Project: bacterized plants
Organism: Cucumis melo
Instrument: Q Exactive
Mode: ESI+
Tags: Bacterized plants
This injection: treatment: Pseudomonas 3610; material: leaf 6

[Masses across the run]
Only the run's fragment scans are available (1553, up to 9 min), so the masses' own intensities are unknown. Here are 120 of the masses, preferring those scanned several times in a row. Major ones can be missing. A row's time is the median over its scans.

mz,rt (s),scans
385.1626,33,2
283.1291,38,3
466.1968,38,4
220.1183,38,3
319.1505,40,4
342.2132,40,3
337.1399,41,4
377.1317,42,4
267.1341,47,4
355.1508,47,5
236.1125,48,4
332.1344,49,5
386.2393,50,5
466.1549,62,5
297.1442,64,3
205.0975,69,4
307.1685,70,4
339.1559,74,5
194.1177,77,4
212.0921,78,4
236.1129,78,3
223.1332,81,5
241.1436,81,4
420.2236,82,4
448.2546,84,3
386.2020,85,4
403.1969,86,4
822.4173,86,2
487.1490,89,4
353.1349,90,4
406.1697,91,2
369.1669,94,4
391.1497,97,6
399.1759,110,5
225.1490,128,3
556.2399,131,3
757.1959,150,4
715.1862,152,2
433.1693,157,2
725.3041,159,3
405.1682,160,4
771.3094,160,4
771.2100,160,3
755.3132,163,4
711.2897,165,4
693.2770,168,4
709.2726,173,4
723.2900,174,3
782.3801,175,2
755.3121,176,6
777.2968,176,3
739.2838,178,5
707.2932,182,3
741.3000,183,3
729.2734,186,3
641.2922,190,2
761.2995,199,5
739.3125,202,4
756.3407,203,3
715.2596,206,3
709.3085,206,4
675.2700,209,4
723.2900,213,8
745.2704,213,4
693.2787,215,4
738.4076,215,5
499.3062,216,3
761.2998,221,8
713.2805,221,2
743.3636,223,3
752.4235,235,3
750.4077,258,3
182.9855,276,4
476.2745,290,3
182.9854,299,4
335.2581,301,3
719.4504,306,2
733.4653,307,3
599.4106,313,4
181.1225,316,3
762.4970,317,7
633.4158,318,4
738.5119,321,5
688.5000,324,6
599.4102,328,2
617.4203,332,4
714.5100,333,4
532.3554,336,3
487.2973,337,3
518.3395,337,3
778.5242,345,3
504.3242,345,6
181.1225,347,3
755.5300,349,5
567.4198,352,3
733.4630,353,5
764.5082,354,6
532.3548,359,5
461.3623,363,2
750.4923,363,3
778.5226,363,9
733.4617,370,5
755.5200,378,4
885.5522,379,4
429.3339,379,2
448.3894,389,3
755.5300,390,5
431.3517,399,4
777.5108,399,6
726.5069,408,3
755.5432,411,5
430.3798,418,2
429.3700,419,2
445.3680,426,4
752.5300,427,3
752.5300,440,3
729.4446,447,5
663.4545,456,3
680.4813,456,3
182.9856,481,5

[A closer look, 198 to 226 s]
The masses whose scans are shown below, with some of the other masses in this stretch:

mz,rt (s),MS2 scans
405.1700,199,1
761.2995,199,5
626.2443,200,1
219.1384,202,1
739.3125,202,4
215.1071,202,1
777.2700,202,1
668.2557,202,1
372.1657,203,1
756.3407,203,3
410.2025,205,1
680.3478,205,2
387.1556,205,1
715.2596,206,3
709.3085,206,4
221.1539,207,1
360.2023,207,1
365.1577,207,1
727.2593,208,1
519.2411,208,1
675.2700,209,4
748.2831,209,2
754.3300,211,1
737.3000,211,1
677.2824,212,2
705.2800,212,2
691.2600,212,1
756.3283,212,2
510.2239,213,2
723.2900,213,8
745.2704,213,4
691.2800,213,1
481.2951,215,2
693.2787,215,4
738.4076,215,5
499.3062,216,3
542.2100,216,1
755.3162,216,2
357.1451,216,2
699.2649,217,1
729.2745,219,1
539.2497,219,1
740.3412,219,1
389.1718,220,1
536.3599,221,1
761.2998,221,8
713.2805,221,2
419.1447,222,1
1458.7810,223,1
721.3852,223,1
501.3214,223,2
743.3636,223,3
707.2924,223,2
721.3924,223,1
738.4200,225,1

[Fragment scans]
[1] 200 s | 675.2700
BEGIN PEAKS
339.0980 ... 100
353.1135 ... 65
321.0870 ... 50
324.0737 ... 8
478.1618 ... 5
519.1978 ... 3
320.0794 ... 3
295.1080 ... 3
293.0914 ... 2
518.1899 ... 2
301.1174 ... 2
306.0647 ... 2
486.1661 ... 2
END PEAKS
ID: Likely formula C35H38N4O10 ([M+H]+, ion C35H39N4O10+). This scan alone may not settle the call. Confidence 0.74.
Fragment ions:
478.1618 C25H24N3O7+
353.1135 C19H17N2O5+
339.0980 C18H15N2O5+
321.0870 C18H13N2O4+

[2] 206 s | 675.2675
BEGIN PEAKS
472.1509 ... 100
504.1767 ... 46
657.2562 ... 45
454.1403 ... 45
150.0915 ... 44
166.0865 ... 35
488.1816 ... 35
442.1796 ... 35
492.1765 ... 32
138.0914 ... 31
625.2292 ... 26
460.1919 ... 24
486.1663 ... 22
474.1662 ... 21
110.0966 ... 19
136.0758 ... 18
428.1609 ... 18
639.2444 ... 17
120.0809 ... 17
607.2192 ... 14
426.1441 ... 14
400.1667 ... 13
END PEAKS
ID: Likely formula C35H38N4O10 ([M+H]+, ion C35H39N4O10+). Confidence 0.90. Likely class: Tetrapyrroles and derivatives.
Fragment ions:
657.2562 C35H37N4O9+ (H2O lost)
639.2444 C35H35N4O8+ (2 H2O lost)
625.2292 C34H33N4O8+
607.2192 C34H31N4O7+
504.1767 C27H26N3O7+
492.1765 C26H26N3O7+
488.1816 C27H26N3O6+
486.1663 C27H24N3O6+
474.1662 C26H24N3O6+
472.1509 C26H22N3O6+
454.1403 C26H20N3O5+
442.1796 C28H26O5+•
428.1609 C25H22N3O4+
426.1441 C25H20N3O4+
400.1667 C24H22N3O3+
166.0865 C9H12NO2+
150.0915 C9H12NO+
138.0914 C8H12NO+
136.0758 C8H10NO+
120.0809 C8H10N+
110.0966 C7H12N+

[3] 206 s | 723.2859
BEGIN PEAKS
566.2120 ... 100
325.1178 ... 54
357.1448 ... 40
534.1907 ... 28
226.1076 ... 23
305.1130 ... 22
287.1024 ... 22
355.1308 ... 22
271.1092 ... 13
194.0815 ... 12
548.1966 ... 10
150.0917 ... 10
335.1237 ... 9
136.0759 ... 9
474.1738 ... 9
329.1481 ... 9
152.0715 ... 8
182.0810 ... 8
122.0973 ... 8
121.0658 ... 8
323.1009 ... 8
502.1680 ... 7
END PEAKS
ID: Small ions: 150.0917 C9H12NO+, 136.0759 C8H10NO+.

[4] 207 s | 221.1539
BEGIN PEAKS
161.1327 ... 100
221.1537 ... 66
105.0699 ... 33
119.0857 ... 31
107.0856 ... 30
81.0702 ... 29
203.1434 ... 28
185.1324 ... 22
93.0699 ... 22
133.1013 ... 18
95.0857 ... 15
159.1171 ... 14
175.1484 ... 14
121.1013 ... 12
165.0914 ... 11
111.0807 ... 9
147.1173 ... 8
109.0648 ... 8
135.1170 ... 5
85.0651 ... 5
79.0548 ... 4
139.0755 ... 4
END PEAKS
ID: The ion is C14H21O2+. Confidence 1.00.
Fragment ions:
221.1537 precursor
203.1434 C14H19O+ (H2O lost)
185.1324 C14H17+ (2 H2O lost)
175.1484 C13H19+ (CH2O2 lost)
165.0914 C10H13O2+ (C4H8 lost)
161.1327 C12H17+ (C2H4O2 lost)
159.1171 C12H15+ (C2H6O2 lost)
147.1173 C11H15+ (C3H6O2 lost)
139.0755 C8H11O2+ (C6H10 lost)
135.1170 C10H15+ (C4H6O2 lost)
133.1013 C10H13+ (C4H8O2 lost)
121.1013 C9H13+
119.0857 C9H11+
111.0807 C7H11O+
109.0648 C7H9O+
107.0856 C8H11+
105.0699 C8H9+
95.0857 C7H11+
93.0699 C7H9+
85.0651 C5H9O+
81.0702 C6H9+
79.0548 C6H7+

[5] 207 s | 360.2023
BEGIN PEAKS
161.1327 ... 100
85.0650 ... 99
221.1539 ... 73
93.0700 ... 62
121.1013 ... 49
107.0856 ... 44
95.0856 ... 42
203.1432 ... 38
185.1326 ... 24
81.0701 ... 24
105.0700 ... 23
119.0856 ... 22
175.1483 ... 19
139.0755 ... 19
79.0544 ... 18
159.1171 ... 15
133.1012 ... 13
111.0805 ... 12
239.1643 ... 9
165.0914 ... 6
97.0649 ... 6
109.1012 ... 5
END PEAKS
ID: Likely formula C17H26O7 ([M+NH4]+, ion C17H30NO7+). Another ion of the same compound would help confirm this. Confidence 0.91.
Fragment ions:
239.1643 C14H23O3+
221.1539 C14H21O2+
203.1432 C14H19O+
185.1326 C14H17+
175.1483 C13H19+
165.0914 C10H13O2+
161.1327 C12H17+
159.1171 C12H15+
139.0755 C8H11O2+
133.1012 C10H13+
121.1013 C9H13+
119.0856 C9H11+
111.0805 C7H11O+
109.1012 C8H13+
107.0856 C8H11+
105.0700 C8H9+
97.0649 C6H9O+
95.0856 C7H11+
93.0700 C7H9+
85.0650 C5H9O+
81.0701 C6H9+
79.0544 C6H7+

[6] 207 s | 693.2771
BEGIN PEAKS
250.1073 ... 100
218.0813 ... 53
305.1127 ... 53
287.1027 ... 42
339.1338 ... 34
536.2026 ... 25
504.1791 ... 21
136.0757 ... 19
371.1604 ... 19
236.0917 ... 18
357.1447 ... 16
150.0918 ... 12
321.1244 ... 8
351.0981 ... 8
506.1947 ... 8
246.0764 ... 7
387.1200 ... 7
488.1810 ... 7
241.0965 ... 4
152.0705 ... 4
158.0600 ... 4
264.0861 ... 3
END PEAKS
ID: Best ion formula, uncertain: C35H41N4O11+. Another ion of the same compound would help confirm this. Confidence 0.84.
Fragment ions:
536.2026 C28H30N3O8+
488.1810 C27H26N3O6+
387.1200 C19H19N2O7+
371.1604 C20H23N2O5+
357.1447 C19H21N2O5+
351.0981 C19H15N2O5+
339.1338 C19H19N2O4+
305.1127 C15H17N2O5+
287.1027 C15H15N2O4+
250.1073 C13H16NO4+
246.0764 C13H12NO4+
241.0965 C14H13N2O2+
236.0917 C12H14NO4+
218.0813 C12H12NO3+
150.0918 C9H12NO+
136.0757 C8H10NO+

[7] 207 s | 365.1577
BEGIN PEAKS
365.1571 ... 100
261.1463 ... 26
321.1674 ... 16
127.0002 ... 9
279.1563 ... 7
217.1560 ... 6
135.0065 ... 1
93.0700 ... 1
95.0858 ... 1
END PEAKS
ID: Appears at about the same time as scan 5, and the two masses fit one molecule, C17H26O7, as [M+NH4]+ there and [M+Na]+ here. So this ion is probably C17H26NaO7+.
Fragment ions:
365.1571 precursor
321.1674 C16H26NaO5+ (CO2 lost)
279.1563 C14H24NaO4+ (C3H2O3 lost)
261.1463 C14H22NaO3+
217.1560 C13H22NaO+
127.0002 C3H4NaO4+
95.0858 C7H11+
93.0700 C7H9+

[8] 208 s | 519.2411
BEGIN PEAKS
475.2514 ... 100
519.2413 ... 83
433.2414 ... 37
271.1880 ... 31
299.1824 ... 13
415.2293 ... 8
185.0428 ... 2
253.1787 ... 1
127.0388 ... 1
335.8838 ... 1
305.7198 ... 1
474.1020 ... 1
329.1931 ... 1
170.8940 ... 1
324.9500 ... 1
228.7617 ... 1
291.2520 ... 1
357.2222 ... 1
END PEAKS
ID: Likely formula C22H40O12 ([M+Na]+, ion C22H40NaO12+). Confidence 0.97.
Fragment ions:
519.2413 precursor
475.2514 C21H40NaO10+ (CO2 lost)
433.2414 C19H38NaO9+ (C3H2O3 lost)
415.2293 C19H36NaO8+
299.1824 C14H28NaO5+
271.1880 C13H28NaO4+

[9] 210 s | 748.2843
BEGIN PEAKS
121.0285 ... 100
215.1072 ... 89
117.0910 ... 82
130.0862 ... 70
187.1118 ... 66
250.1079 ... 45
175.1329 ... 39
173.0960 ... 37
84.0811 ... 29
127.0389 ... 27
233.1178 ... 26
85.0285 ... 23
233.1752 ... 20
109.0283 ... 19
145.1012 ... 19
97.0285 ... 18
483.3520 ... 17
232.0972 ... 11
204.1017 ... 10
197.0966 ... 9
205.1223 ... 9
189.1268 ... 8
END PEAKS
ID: Candidate ion formulas, none certain: C36H46NO16+, score 0.22. Small ions: 145.1012 C11H13+, 130.0862 C6H12NO2+, 127.0389 C6H7O3+, 117.0910 C6H13O2+, 109.0283 C6H5O2+, 97.0285 C5H5O2+, 85.0285 C4H5O2+, 84.0811 C5H10N+. Possible markers: 84.0811 (lysine or pipecolate immonium).

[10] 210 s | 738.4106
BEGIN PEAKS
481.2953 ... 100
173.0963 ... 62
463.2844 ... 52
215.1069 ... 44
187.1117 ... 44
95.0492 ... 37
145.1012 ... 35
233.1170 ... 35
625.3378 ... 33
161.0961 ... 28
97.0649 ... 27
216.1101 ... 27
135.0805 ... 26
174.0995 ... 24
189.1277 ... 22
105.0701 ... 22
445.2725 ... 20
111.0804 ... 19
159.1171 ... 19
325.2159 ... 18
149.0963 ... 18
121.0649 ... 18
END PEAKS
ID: Tentatively Cucurbitacin B 2-O-beta-D-glucoside, CC(=O)OC(C)(C)C=CC(=O)C(C)(O)C1C(O)CC2(C)C3CC=C4C(CC(OC5OC(CO)C(O)C(O)C5O)C(=O)C4(C)C)C3(C)C(=O)CC12C or a related isomer (C38H56O13, [M+NH4]+). Confidence 0.56. Likely class: Steroids and steroid derivatives. This scan alone may not settle the call.
Fragment ions:
625.3378 C36H49O9+
481.2953 C30H41O5+
325.2159 C22H29O2+
233.1170 C14H17O3+
215.1069 C14H15O2+
189.1277 C13H17O+
187.1117 C13H15O+
173.0963 C12H13O+
161.0961 C11H13O+
159.1171 C12H15+
149.0963 C10H13O+
145.1012 C11H13+
135.0805 C9H11O+
121.0649 C8H9O+
111.0804 C7H11O+
105.0701 C8H9+
97.0649 C6H9O+
95.0492 C6H7O+

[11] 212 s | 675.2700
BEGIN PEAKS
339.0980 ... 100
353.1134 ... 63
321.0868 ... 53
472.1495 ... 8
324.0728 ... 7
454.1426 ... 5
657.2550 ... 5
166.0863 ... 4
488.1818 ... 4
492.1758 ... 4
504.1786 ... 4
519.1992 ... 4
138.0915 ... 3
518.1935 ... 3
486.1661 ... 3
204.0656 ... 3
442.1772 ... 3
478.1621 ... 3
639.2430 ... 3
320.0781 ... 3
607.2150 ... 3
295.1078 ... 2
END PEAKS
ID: Likely formula C35H38N4O10 ([M+H]+, ion C35H39N4O10+). This scan alone may not settle the call. Confidence 0.80.
Fragment ions:
657.2550 C35H37N4O9+ (H2O lost)
488.1818 C27H26N3O6+
472.1495 C26H22N3O6+
353.1134 C19H17N2O5+
339.0980 C18H15N2O5+
324.0728 C14H14NO8+
321.0868 C18H13N2O4+
166.0863 C9H12NO2+

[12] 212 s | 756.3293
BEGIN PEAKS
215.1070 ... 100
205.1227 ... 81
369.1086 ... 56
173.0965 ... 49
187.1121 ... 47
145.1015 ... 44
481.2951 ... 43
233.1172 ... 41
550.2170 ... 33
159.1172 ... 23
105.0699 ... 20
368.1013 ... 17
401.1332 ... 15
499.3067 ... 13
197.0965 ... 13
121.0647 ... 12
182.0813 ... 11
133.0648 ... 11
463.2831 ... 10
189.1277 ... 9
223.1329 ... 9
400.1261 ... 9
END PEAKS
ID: Small ions: 159.1172 C12H15+, 145.1015 C11H13+, 121.0647 C8H9O+, 105.0699 C8H9+.

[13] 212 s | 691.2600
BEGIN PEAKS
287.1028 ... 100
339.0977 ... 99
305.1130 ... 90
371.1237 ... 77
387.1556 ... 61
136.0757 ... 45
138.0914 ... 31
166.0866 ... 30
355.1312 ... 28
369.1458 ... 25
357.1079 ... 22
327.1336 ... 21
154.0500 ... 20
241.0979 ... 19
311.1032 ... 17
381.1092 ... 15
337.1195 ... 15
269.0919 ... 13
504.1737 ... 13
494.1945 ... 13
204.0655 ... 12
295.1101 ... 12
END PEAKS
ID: Small ions: 154.0500 C7H8NO3+, 138.0914 C8H12NO+, 136.0757 C8H10NO+. Possible markers: 136.0757 (tyrosine immonium).

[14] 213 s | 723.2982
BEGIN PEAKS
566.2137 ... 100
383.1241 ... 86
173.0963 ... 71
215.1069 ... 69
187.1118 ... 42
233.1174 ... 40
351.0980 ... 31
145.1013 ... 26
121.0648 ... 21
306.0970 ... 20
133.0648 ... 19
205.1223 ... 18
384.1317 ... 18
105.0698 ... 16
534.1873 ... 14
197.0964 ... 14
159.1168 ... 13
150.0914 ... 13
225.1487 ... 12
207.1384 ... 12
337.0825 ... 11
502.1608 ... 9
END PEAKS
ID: Candidate ion formulas, none certain: C34H47N2O15+, score 0.16. Small ions: 159.1168 C12H15+, 150.0914 C9H12NO+, 145.1013 C11H13+, 121.0648 C8H9O+, 105.0698 C8H9+.

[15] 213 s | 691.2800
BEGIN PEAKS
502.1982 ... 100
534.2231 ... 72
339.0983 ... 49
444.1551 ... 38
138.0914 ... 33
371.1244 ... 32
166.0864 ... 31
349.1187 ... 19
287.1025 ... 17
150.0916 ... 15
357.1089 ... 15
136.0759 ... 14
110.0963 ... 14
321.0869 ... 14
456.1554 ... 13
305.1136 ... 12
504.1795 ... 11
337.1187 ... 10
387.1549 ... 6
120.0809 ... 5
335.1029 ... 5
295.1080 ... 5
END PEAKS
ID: Small ions: 150.0916 C9H12NO+, 138.0914 C8H12NO+, 136.0759 C8H10NO+, 120.0809 C8H10N+, 110.0963 C7H12N+.

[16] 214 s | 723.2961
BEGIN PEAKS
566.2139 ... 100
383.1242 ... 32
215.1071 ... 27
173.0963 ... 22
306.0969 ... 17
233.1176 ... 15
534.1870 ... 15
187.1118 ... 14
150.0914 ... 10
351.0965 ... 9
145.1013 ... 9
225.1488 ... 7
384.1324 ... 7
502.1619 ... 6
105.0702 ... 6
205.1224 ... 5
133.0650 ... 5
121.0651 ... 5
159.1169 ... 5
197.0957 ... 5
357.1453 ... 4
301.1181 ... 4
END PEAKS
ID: Small ions: 150.0914 C9H12NO+, 145.1013 C11H13+, 105.0702 C8H9+.

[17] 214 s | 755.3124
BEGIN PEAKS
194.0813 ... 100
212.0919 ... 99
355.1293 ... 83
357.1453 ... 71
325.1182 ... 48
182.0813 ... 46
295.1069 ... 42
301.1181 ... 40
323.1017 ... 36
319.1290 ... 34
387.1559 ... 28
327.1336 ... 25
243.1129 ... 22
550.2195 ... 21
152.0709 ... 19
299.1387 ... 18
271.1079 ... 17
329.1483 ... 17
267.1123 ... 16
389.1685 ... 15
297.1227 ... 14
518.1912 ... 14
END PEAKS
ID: Candidate ion formulas, none certain: C30H52N4O16P+, score 0.13. Small ions: 152.0709 C8H10NO2+.

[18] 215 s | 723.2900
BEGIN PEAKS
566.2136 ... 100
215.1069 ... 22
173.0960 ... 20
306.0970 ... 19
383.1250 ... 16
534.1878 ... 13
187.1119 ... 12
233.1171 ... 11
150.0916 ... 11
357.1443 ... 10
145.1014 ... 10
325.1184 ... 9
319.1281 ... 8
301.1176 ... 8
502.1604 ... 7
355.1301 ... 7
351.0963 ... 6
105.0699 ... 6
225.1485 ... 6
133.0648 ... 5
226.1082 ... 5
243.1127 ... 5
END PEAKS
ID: Small ions: 150.0916 C9H12NO+, 145.1014 C11H13+, 105.0699 C8H9+.

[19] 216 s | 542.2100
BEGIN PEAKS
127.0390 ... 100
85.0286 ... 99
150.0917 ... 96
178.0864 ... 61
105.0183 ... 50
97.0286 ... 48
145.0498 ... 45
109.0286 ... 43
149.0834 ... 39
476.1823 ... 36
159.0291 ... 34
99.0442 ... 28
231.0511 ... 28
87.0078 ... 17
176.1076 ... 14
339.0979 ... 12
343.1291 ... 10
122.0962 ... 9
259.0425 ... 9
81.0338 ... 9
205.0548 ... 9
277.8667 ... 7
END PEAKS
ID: Small ions: 159.0291 C6H7O5+, 150.0917 C9H12NO+, 145.0498 C6H9O4+, 127.0390 C6H7O3+, 122.0962 C8H12N+, 109.0286 C6H5O2+, 105.0183 C3H5O4+, 99.0442 C5H7O2+, 97.0286 C5H5O2+, 87.0078 C3H3O3+, 85.0286 C4H5O2+, 81.0338 C5H5O+.

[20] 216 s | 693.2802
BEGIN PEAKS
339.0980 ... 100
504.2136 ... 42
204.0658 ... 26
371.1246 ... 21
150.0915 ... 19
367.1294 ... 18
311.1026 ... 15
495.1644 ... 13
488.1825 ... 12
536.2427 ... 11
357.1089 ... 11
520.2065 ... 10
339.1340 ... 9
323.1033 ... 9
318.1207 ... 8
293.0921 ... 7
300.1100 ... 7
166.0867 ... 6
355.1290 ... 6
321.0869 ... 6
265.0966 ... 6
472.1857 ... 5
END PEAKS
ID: Small ions: 166.0867 C9H12NO2+, 150.0915 C9H12NO+.

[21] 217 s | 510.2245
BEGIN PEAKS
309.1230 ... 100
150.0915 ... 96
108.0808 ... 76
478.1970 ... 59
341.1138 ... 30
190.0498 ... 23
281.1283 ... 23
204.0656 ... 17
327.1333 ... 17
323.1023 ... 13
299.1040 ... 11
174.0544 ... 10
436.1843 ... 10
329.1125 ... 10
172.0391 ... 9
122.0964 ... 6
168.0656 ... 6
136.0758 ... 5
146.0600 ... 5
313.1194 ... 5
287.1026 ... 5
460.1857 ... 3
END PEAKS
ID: Best ion formula, uncertain: C27H32N3O7+. Confidence 0.85.
Fragment ions:
478.1970 C26H28N3O6+ (CH4O lost)
341.1138 C18H17N2O5+
329.1125 C17H17N2O5+
327.1333 C18H19N2O4+
323.1023 C18H15N2O4+
313.1194 C17H17N2O4+
309.1230 C18H17N2O3+
299.1040 C16H15N2O4+
287.1026 C15H15N2O4+
281.1283 C17H17N2O2+
204.0656 C11H10NO3+
190.0498 C10H8NO3+
174.0544 C10H8NO2+
172.0391 C10H6NO2+
168.0656 C8H10NO3+
150.0915 C9H12NO+
146.0600 C9H8NO+
136.0758 C8H10NO+
122.0964 C8H12N+
108.0808 C7H10N+

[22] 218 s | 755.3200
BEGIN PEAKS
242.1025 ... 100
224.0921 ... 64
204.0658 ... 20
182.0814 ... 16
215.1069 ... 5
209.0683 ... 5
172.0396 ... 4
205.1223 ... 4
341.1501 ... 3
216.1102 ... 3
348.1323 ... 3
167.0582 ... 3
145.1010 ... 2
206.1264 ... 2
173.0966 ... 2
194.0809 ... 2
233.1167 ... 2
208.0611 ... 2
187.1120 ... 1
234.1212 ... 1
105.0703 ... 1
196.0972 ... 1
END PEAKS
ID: Candidate ion formulas, none certain: C30H51N4O18+, score 0.15.

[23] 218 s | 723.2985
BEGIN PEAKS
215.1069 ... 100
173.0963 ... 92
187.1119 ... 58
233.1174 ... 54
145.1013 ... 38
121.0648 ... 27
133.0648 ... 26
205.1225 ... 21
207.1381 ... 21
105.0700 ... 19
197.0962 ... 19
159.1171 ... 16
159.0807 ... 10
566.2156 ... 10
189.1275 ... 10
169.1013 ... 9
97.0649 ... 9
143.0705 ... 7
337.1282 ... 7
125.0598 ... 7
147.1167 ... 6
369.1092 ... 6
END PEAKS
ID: Candidate ion formulas, none certain: C34H47N2O15+, score 0.37. Small ions: 169.1013 C13H13+, 159.1171 C12H15+, 147.1167 C11H15+, 145.1013 C11H13+, 143.0705 C7H11O3+, 125.0598 C7H9O2+, 121.0648 C8H9O+, 105.0700 C8H9+, 97.0649 C6H9O+.

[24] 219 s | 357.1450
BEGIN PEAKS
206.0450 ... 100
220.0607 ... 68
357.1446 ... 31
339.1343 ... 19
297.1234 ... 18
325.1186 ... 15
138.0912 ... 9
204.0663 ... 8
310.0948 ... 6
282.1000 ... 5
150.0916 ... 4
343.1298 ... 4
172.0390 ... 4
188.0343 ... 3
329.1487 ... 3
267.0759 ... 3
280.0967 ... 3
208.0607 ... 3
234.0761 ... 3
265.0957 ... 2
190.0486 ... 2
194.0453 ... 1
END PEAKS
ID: The ion is C19H21N2O5+. Confidence 0.93.
Fragment ions:
357.1446 precursor
343.1298 C18H19N2O5+ (CH2 lost)
339.1343 C19H19N2O4+ (H2O lost)
325.1186 C18H17N2O4+ (CH4O lost)
297.1234 C17H17N2O3+ (C2H4O2 lost)
220.0607 C11H10NO4+
206.0450 C10H8NO4+
204.0663 C11H10NO3+
150.0916 C9H12NO+
138.0912 C8H12NO+

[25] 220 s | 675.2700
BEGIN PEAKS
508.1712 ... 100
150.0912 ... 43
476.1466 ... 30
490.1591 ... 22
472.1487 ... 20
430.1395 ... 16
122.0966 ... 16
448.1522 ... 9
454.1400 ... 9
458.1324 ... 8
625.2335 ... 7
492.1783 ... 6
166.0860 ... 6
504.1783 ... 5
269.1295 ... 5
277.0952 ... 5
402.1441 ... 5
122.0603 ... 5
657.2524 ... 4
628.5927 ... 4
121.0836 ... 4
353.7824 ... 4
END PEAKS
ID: Best ion formula, uncertain: C35H39N4O10+. This scan alone may not settle the call. Confidence 0.56.
Fragment ions:
508.1712 C26H26N3O8+
476.1466 C25H22N3O7+
454.1400 C26H20N3O5+
430.1395 C24H20N3O5+
402.1441 C23H20N3O4+
269.1295 C16H17N2O2+
166.0860 C9H12NO2+
150.0912 C9H12NO+
122.0966 C8H12N+
122.0603 C7H8NO+

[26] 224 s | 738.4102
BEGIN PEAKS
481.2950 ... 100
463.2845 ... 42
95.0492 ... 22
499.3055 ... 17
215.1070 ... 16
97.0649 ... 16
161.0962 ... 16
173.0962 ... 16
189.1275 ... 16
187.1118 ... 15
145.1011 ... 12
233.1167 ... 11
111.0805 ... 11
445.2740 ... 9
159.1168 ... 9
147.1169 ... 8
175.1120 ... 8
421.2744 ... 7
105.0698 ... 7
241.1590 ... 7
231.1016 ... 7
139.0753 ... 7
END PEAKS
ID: Level 3: C38H56O13 | [M+NH4]+ | Cucurbitacin B 2-O-beta-D-glucoside or isomer | C1(O)C(OC2CC3C(=CCC4C3(C)C(=O)CC3(C)C(C(C)(O)C(=O)C=CC(C)(C)OC(C)=O)C(O)CC43C)C(C)(C)C2=O)OC(CO)C(O)C1O. Compound class: Lipids and lipid-like molecules > Steroids and steroid derivatives.
Fragment ions:
481.2950 C30H41O5+
421.2744 C28H37O3+
241.1590 C17H21O+
231.1016 C14H15O3+
189.1275 C13H17O+
187.1118 C13H15O+
175.1120 C12H15O+
161.0962 C11H13O+
159.1168 C12H15+
147.1169 C11H15+
145.1011 C11H13+
139.0753 C8H11O2+
111.0805 C7H11O+
97.0649 C6H9O+
95.0492 C6H7O+

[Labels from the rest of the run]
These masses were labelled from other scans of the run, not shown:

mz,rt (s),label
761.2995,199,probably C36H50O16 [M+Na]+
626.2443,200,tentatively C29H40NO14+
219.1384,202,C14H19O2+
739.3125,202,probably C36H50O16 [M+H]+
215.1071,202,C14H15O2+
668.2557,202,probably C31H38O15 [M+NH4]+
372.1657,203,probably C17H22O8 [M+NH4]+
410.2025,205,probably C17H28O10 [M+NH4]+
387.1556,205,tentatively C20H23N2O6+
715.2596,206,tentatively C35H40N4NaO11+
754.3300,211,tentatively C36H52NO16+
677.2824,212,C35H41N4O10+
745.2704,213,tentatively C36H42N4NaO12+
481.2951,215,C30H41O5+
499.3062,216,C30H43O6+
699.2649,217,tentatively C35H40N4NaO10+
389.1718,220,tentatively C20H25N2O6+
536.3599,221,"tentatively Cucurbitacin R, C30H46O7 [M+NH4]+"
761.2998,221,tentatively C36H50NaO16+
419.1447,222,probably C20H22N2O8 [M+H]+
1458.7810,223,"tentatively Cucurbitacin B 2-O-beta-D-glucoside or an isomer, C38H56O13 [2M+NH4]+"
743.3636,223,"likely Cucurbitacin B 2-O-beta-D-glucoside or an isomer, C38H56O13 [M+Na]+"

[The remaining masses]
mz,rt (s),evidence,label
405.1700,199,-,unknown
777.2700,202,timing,probably [M+K]+ of the molecule that gives 739.3125 (C36H50O16)
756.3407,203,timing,probably [M+NH4]+ of the molecule that gives 739.3125 (C36H50O16)
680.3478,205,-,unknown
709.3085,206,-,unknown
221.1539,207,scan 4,C14H21O2+
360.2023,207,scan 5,probably C17H26O7 [M+NH4]+
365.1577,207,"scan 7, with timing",probably [M+Na]+ of the molecule that gives 360.2023 (C17H26O7)
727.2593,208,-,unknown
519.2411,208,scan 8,probably C22H40O12 [M+Na]+
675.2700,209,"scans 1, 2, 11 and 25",probably C35H38N4O10 [M+H]+
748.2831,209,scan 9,unknown
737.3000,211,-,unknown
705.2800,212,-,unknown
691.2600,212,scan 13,unknown
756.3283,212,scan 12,unknown
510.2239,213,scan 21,tentatively C27H32N3O7+
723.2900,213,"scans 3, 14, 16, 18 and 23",unknown
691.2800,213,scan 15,unknown
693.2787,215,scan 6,tentatively C35H41N4O11+
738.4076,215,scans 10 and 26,"tentatively Cucurbitacin B 2-O-beta-D-glucoside or an isomer, C38H56O13 [M+NH4]+"
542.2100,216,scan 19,unknown
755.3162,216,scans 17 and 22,unknown
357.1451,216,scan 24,C19H21N2O5+
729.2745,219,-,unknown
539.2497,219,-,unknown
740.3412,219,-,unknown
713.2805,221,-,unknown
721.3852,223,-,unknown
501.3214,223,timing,probably [M+H-H2O]+ of the molecule that gives 536.3599 (tentatively Cucurbitacin R)
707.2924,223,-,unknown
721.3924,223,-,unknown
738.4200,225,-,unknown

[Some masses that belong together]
- At 202 s, 3 masses probably come from one molecule, C36H50O16: 739.3125 [M+H]+, 756.3407 [M+NH4]+ and 777.2700 [M+K]+.
- At 207 s, 2 masses probably come from one molecule, C17H26O7: 360.2023 [M+NH4]+ and 365.1577 [M+Na]+.
- At 221 s, 2 masses probably come from one molecule, tentatively Cucurbitacin R (C30H46O7): 536.3599 [M+NH4]+ and 501.3214 [M+H-H2O]+.